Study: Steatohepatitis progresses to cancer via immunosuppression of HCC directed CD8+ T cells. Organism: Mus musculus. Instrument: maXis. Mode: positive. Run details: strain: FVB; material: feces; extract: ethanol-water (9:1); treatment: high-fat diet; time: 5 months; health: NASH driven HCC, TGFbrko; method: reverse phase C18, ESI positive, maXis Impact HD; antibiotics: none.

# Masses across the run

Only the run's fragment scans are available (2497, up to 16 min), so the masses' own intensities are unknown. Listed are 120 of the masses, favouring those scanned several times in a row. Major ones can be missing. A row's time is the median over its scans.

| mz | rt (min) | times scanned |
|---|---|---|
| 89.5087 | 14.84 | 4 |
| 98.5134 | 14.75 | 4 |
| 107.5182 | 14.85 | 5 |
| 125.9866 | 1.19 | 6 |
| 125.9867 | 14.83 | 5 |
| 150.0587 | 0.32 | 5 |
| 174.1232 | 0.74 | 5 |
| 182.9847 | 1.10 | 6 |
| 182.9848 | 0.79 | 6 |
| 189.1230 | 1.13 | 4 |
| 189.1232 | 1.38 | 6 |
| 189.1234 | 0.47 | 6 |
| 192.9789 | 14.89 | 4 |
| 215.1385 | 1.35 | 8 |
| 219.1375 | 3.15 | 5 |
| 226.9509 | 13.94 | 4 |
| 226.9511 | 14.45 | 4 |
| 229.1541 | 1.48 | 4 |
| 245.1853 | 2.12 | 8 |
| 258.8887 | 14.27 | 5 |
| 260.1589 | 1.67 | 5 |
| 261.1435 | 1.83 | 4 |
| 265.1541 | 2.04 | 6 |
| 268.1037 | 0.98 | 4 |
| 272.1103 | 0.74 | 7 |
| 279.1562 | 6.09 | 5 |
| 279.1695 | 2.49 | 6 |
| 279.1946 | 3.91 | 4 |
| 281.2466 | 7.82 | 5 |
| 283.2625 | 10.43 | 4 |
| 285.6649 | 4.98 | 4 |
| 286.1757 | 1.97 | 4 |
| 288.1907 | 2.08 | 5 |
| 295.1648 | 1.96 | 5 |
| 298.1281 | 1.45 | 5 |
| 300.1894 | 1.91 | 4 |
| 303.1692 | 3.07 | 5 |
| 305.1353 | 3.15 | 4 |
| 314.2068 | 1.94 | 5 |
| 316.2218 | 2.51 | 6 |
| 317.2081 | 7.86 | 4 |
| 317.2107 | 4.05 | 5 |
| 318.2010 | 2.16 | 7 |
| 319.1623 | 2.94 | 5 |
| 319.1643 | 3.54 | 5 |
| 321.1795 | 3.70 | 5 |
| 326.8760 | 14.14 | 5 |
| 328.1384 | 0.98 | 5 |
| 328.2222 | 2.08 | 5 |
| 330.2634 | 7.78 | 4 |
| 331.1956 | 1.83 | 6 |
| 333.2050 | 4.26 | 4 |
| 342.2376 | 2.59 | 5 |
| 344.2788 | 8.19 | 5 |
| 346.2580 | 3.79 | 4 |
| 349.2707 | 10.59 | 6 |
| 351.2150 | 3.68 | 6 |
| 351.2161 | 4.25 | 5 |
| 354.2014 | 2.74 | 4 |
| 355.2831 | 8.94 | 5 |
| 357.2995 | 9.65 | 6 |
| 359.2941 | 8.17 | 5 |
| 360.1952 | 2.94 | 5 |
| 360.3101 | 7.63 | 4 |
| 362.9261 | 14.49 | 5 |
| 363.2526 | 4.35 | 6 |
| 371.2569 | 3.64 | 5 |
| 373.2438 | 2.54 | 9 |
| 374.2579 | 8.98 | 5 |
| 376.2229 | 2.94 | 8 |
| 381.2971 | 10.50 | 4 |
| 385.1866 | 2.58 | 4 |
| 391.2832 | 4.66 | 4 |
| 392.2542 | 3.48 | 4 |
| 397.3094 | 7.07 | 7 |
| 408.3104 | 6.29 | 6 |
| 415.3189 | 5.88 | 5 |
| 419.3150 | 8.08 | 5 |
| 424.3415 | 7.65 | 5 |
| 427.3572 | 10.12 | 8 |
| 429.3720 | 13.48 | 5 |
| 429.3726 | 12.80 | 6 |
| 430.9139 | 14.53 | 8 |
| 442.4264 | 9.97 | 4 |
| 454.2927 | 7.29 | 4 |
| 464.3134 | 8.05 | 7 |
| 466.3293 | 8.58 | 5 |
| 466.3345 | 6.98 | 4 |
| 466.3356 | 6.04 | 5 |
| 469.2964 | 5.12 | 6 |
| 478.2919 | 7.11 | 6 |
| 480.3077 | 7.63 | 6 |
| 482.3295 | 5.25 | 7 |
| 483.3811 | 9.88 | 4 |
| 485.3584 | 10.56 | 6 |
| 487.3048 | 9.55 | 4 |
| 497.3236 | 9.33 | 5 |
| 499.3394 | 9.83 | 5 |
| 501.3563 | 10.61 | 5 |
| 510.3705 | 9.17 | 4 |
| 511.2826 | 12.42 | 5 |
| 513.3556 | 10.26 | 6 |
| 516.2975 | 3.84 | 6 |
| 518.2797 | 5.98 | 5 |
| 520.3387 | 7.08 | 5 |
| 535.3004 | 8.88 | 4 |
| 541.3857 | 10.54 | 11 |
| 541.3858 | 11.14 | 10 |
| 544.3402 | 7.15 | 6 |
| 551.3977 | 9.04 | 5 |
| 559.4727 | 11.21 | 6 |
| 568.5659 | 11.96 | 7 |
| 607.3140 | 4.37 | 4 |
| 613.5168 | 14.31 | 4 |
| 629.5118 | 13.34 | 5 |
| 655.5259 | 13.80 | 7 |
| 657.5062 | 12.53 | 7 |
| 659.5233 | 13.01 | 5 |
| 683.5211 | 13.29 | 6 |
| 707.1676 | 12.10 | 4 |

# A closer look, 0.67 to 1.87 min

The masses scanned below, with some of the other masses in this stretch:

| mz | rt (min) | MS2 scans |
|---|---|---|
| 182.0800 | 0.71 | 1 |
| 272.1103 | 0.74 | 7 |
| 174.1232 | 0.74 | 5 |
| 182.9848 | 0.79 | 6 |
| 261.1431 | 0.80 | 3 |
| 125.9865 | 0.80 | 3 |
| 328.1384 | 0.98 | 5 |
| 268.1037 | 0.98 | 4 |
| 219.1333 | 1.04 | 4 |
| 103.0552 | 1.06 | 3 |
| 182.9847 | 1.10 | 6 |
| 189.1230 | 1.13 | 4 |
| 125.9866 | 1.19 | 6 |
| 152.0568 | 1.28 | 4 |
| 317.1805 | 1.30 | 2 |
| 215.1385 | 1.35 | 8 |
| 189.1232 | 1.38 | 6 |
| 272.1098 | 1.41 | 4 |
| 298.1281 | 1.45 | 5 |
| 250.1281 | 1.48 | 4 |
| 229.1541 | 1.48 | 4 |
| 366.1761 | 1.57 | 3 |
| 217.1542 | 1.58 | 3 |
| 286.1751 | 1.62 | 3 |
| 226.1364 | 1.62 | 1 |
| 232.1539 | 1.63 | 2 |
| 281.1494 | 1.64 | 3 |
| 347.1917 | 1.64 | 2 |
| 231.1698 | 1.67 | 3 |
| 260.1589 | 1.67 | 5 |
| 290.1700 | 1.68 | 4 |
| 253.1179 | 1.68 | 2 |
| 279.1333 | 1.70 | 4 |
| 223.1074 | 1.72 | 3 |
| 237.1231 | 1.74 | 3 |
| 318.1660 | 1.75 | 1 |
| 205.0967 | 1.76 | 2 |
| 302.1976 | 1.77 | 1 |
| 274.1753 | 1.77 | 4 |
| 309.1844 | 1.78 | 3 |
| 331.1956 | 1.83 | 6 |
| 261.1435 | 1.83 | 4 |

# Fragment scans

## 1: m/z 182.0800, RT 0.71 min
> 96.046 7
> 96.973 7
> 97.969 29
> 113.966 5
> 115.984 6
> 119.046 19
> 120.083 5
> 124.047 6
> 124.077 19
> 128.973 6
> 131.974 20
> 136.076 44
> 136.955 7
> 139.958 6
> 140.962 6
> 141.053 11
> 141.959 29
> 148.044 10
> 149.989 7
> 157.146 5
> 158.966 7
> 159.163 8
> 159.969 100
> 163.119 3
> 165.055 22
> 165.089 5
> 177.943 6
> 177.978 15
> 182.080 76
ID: Ion formula C9H12NO3+; adduct and structure open. A better scan would help confirm this. Some main peaks are unassigned, so the spectrum may be mixed.

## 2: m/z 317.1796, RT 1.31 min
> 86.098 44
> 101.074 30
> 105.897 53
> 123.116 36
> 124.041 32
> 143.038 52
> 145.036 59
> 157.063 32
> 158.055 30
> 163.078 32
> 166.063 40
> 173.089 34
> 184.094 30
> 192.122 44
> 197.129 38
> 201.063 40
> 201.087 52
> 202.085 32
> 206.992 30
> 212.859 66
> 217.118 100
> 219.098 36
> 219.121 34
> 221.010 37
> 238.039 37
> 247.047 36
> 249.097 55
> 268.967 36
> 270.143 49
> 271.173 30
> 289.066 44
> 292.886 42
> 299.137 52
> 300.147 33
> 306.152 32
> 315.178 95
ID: Best ion formula, uncertain: C13H25N4O5+. A better scan would help confirm this.

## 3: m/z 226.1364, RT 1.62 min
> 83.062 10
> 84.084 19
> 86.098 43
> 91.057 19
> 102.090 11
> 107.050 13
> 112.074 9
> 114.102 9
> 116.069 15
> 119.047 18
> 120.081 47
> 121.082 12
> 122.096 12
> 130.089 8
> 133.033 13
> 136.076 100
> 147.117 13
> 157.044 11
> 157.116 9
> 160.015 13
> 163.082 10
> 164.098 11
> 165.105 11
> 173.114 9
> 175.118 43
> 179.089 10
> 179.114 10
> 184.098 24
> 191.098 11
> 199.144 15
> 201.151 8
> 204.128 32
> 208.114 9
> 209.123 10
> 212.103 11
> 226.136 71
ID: Low-mass fragments fit 147.117 C11H15+, 122.096 C8H12N+, 120.081 C8H10N+, 114.102 C5H12N3+. Possible markers: 120.081 (phenylalanine immonium).

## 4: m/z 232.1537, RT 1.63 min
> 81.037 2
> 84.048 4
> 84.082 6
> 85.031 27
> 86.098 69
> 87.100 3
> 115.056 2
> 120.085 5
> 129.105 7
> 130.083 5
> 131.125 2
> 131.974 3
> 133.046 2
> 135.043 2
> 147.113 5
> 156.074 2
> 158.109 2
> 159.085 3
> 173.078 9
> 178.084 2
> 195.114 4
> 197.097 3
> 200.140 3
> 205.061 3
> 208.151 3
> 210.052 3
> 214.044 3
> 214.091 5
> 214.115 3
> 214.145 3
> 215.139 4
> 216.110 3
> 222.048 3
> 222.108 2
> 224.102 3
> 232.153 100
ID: Best ion formula, uncertain: C11H22NO4+.

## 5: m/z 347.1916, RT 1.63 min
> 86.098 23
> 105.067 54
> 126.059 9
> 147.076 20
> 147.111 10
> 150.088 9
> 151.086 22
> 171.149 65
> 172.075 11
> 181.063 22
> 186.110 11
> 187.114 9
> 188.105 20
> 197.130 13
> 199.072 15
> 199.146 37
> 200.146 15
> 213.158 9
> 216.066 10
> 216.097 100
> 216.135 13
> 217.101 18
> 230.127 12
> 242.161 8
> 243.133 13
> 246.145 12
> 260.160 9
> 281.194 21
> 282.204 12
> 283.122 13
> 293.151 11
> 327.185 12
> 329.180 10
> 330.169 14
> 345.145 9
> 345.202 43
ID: Mass differences fit HF to 327.185. Low-mass fragments fit 147.076 C5H11N2O3+. Ranked ion formulas (unconfirmed): C14H27N4O6+ 0.42.

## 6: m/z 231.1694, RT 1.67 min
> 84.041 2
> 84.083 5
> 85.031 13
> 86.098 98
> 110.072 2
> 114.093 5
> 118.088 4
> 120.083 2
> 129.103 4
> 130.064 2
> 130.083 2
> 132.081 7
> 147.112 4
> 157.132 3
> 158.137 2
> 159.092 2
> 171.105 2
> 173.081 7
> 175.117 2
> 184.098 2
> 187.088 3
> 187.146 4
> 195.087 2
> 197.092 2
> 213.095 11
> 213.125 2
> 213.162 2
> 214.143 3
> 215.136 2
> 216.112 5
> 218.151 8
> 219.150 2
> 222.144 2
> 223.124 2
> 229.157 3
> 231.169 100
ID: Ion formula C11H23N2O3+; adduct and structure open. A better scan would help confirm this.

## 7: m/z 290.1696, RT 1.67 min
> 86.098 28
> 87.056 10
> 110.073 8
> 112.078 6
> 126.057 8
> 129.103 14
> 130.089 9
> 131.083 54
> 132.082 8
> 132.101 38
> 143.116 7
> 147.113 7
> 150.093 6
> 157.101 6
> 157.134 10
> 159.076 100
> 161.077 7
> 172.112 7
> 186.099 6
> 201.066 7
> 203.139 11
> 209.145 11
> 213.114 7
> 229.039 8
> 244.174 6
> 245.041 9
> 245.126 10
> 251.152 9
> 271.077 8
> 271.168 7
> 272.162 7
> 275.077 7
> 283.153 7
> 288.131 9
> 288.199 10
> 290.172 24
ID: Ion formula C12H24N3O5+; adduct and structure open. A better scan would help confirm this.

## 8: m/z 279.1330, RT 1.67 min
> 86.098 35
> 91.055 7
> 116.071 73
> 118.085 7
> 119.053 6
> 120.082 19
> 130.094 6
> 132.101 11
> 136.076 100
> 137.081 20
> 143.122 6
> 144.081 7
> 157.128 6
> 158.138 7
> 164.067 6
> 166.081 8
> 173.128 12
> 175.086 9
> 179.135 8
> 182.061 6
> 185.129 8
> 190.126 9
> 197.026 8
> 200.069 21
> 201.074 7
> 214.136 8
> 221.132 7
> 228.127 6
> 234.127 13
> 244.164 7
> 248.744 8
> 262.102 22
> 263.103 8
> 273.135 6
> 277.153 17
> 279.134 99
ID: Tentatively tyrosyl-proline, NC(Cc1ccc(O)cc1)C(=O)N1CCCC1C(=O)O or a related isomer (C14H18N2O4, [M+H]+). Estimated probability 0.64. Class: Carboxylic acids and derivatives.
Peak assignments: 116.071 = C5H10NO2+ (C9H9NO2 lost); 118.085 = C5H12NO2+ (C9H7NO2 lost); 120.082 = C8H10N+ (C6H9NO4 lost); 136.076 = C8H10NO+ (C6H9NO3 lost); 144.081 = C10H10N+ (C4H9NO4 lost); 175.086 = C10H11N2O+ (C4H8O3 lost); 182.061 = C12H8NO+; 279.134 = C14H19N2O4+ precursor
Chance of each structure for C14H18N2O4 [M+H]+: tyrosyl-proline, NC(Cc1ccc(O)cc1)C(=O)N1CCCC1C(=O)O, p=0.32; C=CCC(NC(=O)C(N)Cc1ccc(O)cc1)C(=O)O, p=0.03; none of these, p=0.65

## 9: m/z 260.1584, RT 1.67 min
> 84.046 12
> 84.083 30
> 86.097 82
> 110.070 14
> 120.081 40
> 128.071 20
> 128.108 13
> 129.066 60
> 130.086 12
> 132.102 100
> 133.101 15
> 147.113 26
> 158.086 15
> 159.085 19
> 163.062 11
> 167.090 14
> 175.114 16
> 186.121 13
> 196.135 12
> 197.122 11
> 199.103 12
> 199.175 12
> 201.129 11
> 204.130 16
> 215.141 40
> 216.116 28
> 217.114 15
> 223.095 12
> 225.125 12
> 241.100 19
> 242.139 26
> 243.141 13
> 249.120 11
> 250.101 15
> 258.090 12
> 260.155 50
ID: Best ion formula, uncertain: C11H22N3O4+. A better scan would help confirm this.

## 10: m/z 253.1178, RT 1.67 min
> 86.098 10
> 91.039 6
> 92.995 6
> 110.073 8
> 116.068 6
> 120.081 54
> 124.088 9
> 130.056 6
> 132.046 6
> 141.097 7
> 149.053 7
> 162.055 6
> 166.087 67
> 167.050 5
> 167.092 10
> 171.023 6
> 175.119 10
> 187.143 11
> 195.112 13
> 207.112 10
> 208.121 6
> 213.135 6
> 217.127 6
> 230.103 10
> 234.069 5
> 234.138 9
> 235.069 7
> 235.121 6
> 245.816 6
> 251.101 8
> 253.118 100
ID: Tentatively Ser-phe, NC(CO)C(=O)NC(Cc1ccccc1)C(=O)O or a related isomer (C12H16N2O4, [M+H]+). Estimated probability 0.58. Class: Carboxylic acids and derivatives.
Peak assignments: 91.039 = C3H7O3+ (C9H10N2O lost); 120.081 = C8H10N+ (C4H7NO4 lost); 162.055 = C9H8NO2+ (C3H9NO2 lost); 166.087 = C9H12NO2+ (C3H5NO2 lost); 195.112 = C10H15N2O2+ (C2H2O2 lost); 207.112 = C11H15N2O2+ (CH2O2 lost); 253.118 = C12H17N2O4+ precursor
Chance of each structure for C12H16N2O4 [M+H]+: Ser-phe, NC(CO)C(=O)NC(Cc1ccccc1)C(=O)O, p=0.32; none of these, p=0.68

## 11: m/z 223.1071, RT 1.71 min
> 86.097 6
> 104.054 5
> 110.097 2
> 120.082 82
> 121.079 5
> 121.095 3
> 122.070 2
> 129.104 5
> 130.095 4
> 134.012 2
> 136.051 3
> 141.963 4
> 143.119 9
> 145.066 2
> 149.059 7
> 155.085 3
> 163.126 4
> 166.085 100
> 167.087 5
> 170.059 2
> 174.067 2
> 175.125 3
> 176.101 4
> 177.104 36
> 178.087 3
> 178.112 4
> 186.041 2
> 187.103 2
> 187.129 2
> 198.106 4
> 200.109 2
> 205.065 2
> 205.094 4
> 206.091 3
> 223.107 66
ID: [M+H]+ of C11H14N2O3; probably Glycyl-phenylalanine, NCC(=O)NC(Cc1ccccc1)C(=O)O or a near isomer. Estimated probability 0.84. Class: Carboxylic acids and derivatives. A better scan would help confirm this.
Peak assignments: 86.097 = C5H12N+ (C6H3NO3 lost); 149.059 = C9H9O2+ (C2H6N2O lost); 166.085 = C9H12NO2+ (C2H3NO lost); 177.104 = C10H13N2O+ (CH2O2 lost); 223.107 = C11H15N2O3+ precursor

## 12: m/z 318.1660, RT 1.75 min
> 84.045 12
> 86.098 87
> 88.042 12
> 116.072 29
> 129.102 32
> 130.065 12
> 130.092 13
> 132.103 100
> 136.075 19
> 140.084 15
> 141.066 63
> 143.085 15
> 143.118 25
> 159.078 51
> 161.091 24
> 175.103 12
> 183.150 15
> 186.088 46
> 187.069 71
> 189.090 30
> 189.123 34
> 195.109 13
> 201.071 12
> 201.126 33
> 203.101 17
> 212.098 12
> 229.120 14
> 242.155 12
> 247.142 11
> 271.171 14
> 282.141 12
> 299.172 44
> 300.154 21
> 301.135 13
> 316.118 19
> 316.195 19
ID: Likely formula C13H23N3O6 ([M+H]+, ion C13H24N3O6+).

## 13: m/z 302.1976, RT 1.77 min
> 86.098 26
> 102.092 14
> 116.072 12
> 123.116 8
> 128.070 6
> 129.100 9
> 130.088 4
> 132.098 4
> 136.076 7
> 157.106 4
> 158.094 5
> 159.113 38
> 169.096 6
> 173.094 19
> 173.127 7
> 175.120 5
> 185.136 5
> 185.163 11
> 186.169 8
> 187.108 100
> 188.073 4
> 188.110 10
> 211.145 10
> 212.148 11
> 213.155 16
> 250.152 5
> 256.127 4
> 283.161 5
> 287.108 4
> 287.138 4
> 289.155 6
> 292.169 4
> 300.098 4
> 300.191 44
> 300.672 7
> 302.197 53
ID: Low-mass fragments fit 123.116 C9H15+, 102.092 C5H12NO+.

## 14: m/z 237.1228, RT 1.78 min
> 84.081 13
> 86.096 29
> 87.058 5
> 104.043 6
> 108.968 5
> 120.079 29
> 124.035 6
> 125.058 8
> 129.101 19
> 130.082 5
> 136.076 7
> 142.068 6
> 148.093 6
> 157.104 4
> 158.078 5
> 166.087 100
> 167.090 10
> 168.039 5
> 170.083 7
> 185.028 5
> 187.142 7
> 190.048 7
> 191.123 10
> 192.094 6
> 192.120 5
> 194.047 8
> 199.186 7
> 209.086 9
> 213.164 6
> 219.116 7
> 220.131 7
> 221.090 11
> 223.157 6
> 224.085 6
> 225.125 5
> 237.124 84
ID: Tentatively Ala-phe, CC(N)C(=O)NC(Cc1ccccc1)C(=O)O or a related isomer (C12H16N2O3, [M+H]+). Estimated probability 0.58. Class: Carboxylic acids and derivatives.
Peak assignments: 84.081 = C5H10N+ (C7H7NO3 lost); 86.096 = C5H12N+ (C7H5NO3 lost); 136.076 = C8H10NO+ (C4H7NO2 lost); 166.087 = C9H12NO2+ (C3H5NO lost); 237.124 = C12H17N2O3+ precursor
Chance of each structure for C12H16N2O3 [M+H]+: Ala-phe, CC(N)C(=O)NC(Cc1ccccc1)C(=O)O, p=0.22; beta-Ala-Phe, NCCC(=O)NC(Cc1ccccc1)C(=O)O, p=0.09; none of these, p=0.69

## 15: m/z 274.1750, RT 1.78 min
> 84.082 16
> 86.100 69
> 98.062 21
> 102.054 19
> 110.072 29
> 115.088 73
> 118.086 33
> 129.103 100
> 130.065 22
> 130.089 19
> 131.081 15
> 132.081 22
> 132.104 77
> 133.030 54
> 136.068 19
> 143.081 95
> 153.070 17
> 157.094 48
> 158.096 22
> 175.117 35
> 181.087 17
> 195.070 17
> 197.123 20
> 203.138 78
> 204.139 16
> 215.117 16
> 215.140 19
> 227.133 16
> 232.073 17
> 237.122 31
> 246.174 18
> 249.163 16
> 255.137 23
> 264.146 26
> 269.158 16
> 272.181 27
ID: Low-mass fragments fit 143.081 C6H11N2O2+, 131.081 C5H11N2O2+, 129.103 C6H13N2O+, 118.086 C5H12NO2+, 102.054 C4H8NO2+, 84.082 C5H10N+. Possible markers: 84.082 (lysine or pipecolate immonium). Ranked ion formulas (unconfirmed): C12H24N3O4+ 0.08.

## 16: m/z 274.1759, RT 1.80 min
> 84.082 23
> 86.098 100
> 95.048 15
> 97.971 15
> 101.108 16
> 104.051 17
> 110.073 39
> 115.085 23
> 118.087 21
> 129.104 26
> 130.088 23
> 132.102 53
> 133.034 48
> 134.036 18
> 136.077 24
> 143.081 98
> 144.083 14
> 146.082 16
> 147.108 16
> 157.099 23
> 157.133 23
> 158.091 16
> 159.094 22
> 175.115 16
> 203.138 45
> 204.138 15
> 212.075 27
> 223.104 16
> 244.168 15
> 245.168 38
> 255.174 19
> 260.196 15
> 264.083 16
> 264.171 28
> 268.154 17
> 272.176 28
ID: Low-mass fragments fit 146.082 C6H12NO3+, 143.081 C6H11N2O2+, 132.102 C6H14NO2+, 118.087 C5H12NO2+, 101.108 C5H13N2+.

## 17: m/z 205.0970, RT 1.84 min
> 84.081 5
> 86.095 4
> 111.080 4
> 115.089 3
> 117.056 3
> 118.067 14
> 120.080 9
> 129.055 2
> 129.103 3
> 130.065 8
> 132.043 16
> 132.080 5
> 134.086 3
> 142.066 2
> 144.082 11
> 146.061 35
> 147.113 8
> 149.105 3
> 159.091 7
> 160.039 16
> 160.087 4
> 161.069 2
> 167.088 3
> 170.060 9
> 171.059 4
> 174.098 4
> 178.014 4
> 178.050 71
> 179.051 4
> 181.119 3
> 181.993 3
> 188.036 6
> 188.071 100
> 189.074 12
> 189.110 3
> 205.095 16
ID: Ion formula C11H13N2O2+; adduct and structure open. A better scan would help confirm this.

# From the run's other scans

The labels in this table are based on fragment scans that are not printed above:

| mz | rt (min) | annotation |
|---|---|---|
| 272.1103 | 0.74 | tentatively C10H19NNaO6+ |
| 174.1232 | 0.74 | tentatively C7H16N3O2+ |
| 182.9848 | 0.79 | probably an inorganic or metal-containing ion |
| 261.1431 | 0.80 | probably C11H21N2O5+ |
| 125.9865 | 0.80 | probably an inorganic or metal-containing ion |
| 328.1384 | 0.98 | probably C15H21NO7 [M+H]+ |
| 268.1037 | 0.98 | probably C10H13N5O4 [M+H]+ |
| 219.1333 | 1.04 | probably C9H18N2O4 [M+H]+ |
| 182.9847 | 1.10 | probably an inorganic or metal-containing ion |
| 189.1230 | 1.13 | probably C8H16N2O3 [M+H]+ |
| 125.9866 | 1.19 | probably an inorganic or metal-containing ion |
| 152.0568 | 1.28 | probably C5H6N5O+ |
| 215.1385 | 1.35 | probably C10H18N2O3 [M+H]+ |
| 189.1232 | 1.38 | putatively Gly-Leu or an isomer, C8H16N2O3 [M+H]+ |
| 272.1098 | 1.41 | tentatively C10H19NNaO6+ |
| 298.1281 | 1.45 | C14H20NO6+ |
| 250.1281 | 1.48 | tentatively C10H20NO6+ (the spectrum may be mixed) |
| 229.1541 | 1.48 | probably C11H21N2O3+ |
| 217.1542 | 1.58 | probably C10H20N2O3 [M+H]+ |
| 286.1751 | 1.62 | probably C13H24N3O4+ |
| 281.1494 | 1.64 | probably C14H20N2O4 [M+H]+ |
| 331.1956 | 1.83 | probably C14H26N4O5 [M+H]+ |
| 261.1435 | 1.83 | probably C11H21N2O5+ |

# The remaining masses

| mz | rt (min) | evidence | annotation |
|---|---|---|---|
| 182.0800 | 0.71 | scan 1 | probably C9H12NO3+ (the spectrum may be mixed) |
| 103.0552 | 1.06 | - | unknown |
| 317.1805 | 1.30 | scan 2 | tentatively C13H25N4O5+ |
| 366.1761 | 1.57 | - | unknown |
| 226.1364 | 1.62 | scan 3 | unknown |
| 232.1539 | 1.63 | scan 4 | tentatively C11H22NO4+ |
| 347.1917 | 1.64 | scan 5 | unknown |
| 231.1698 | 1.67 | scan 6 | probably C11H23N2O3+ |
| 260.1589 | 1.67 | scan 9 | tentatively C11H22N3O4+ |
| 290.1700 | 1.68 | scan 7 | probably C12H24N3O5+ |
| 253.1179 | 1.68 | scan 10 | tentatively Ser-phe or an isomer, C12H16N2O4 [M+H]+ |
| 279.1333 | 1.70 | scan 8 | tentatively tyrosyl-proline or an isomer, C14H18N2O4 [M+H]+ |
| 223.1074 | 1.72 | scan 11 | likely Glycyl-phenylalanine or an isomer, C11H14N2O3 [M+H]+ |
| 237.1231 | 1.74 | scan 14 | tentatively Ala-phe or an isomer, C12H16N2O3 [M+H]+ |
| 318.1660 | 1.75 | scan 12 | probably C13H23N3O6 [M+H]+ |
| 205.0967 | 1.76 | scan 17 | probably C11H13N2O2+ |
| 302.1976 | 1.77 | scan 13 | unknown |
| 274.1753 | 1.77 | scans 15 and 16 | unknown |
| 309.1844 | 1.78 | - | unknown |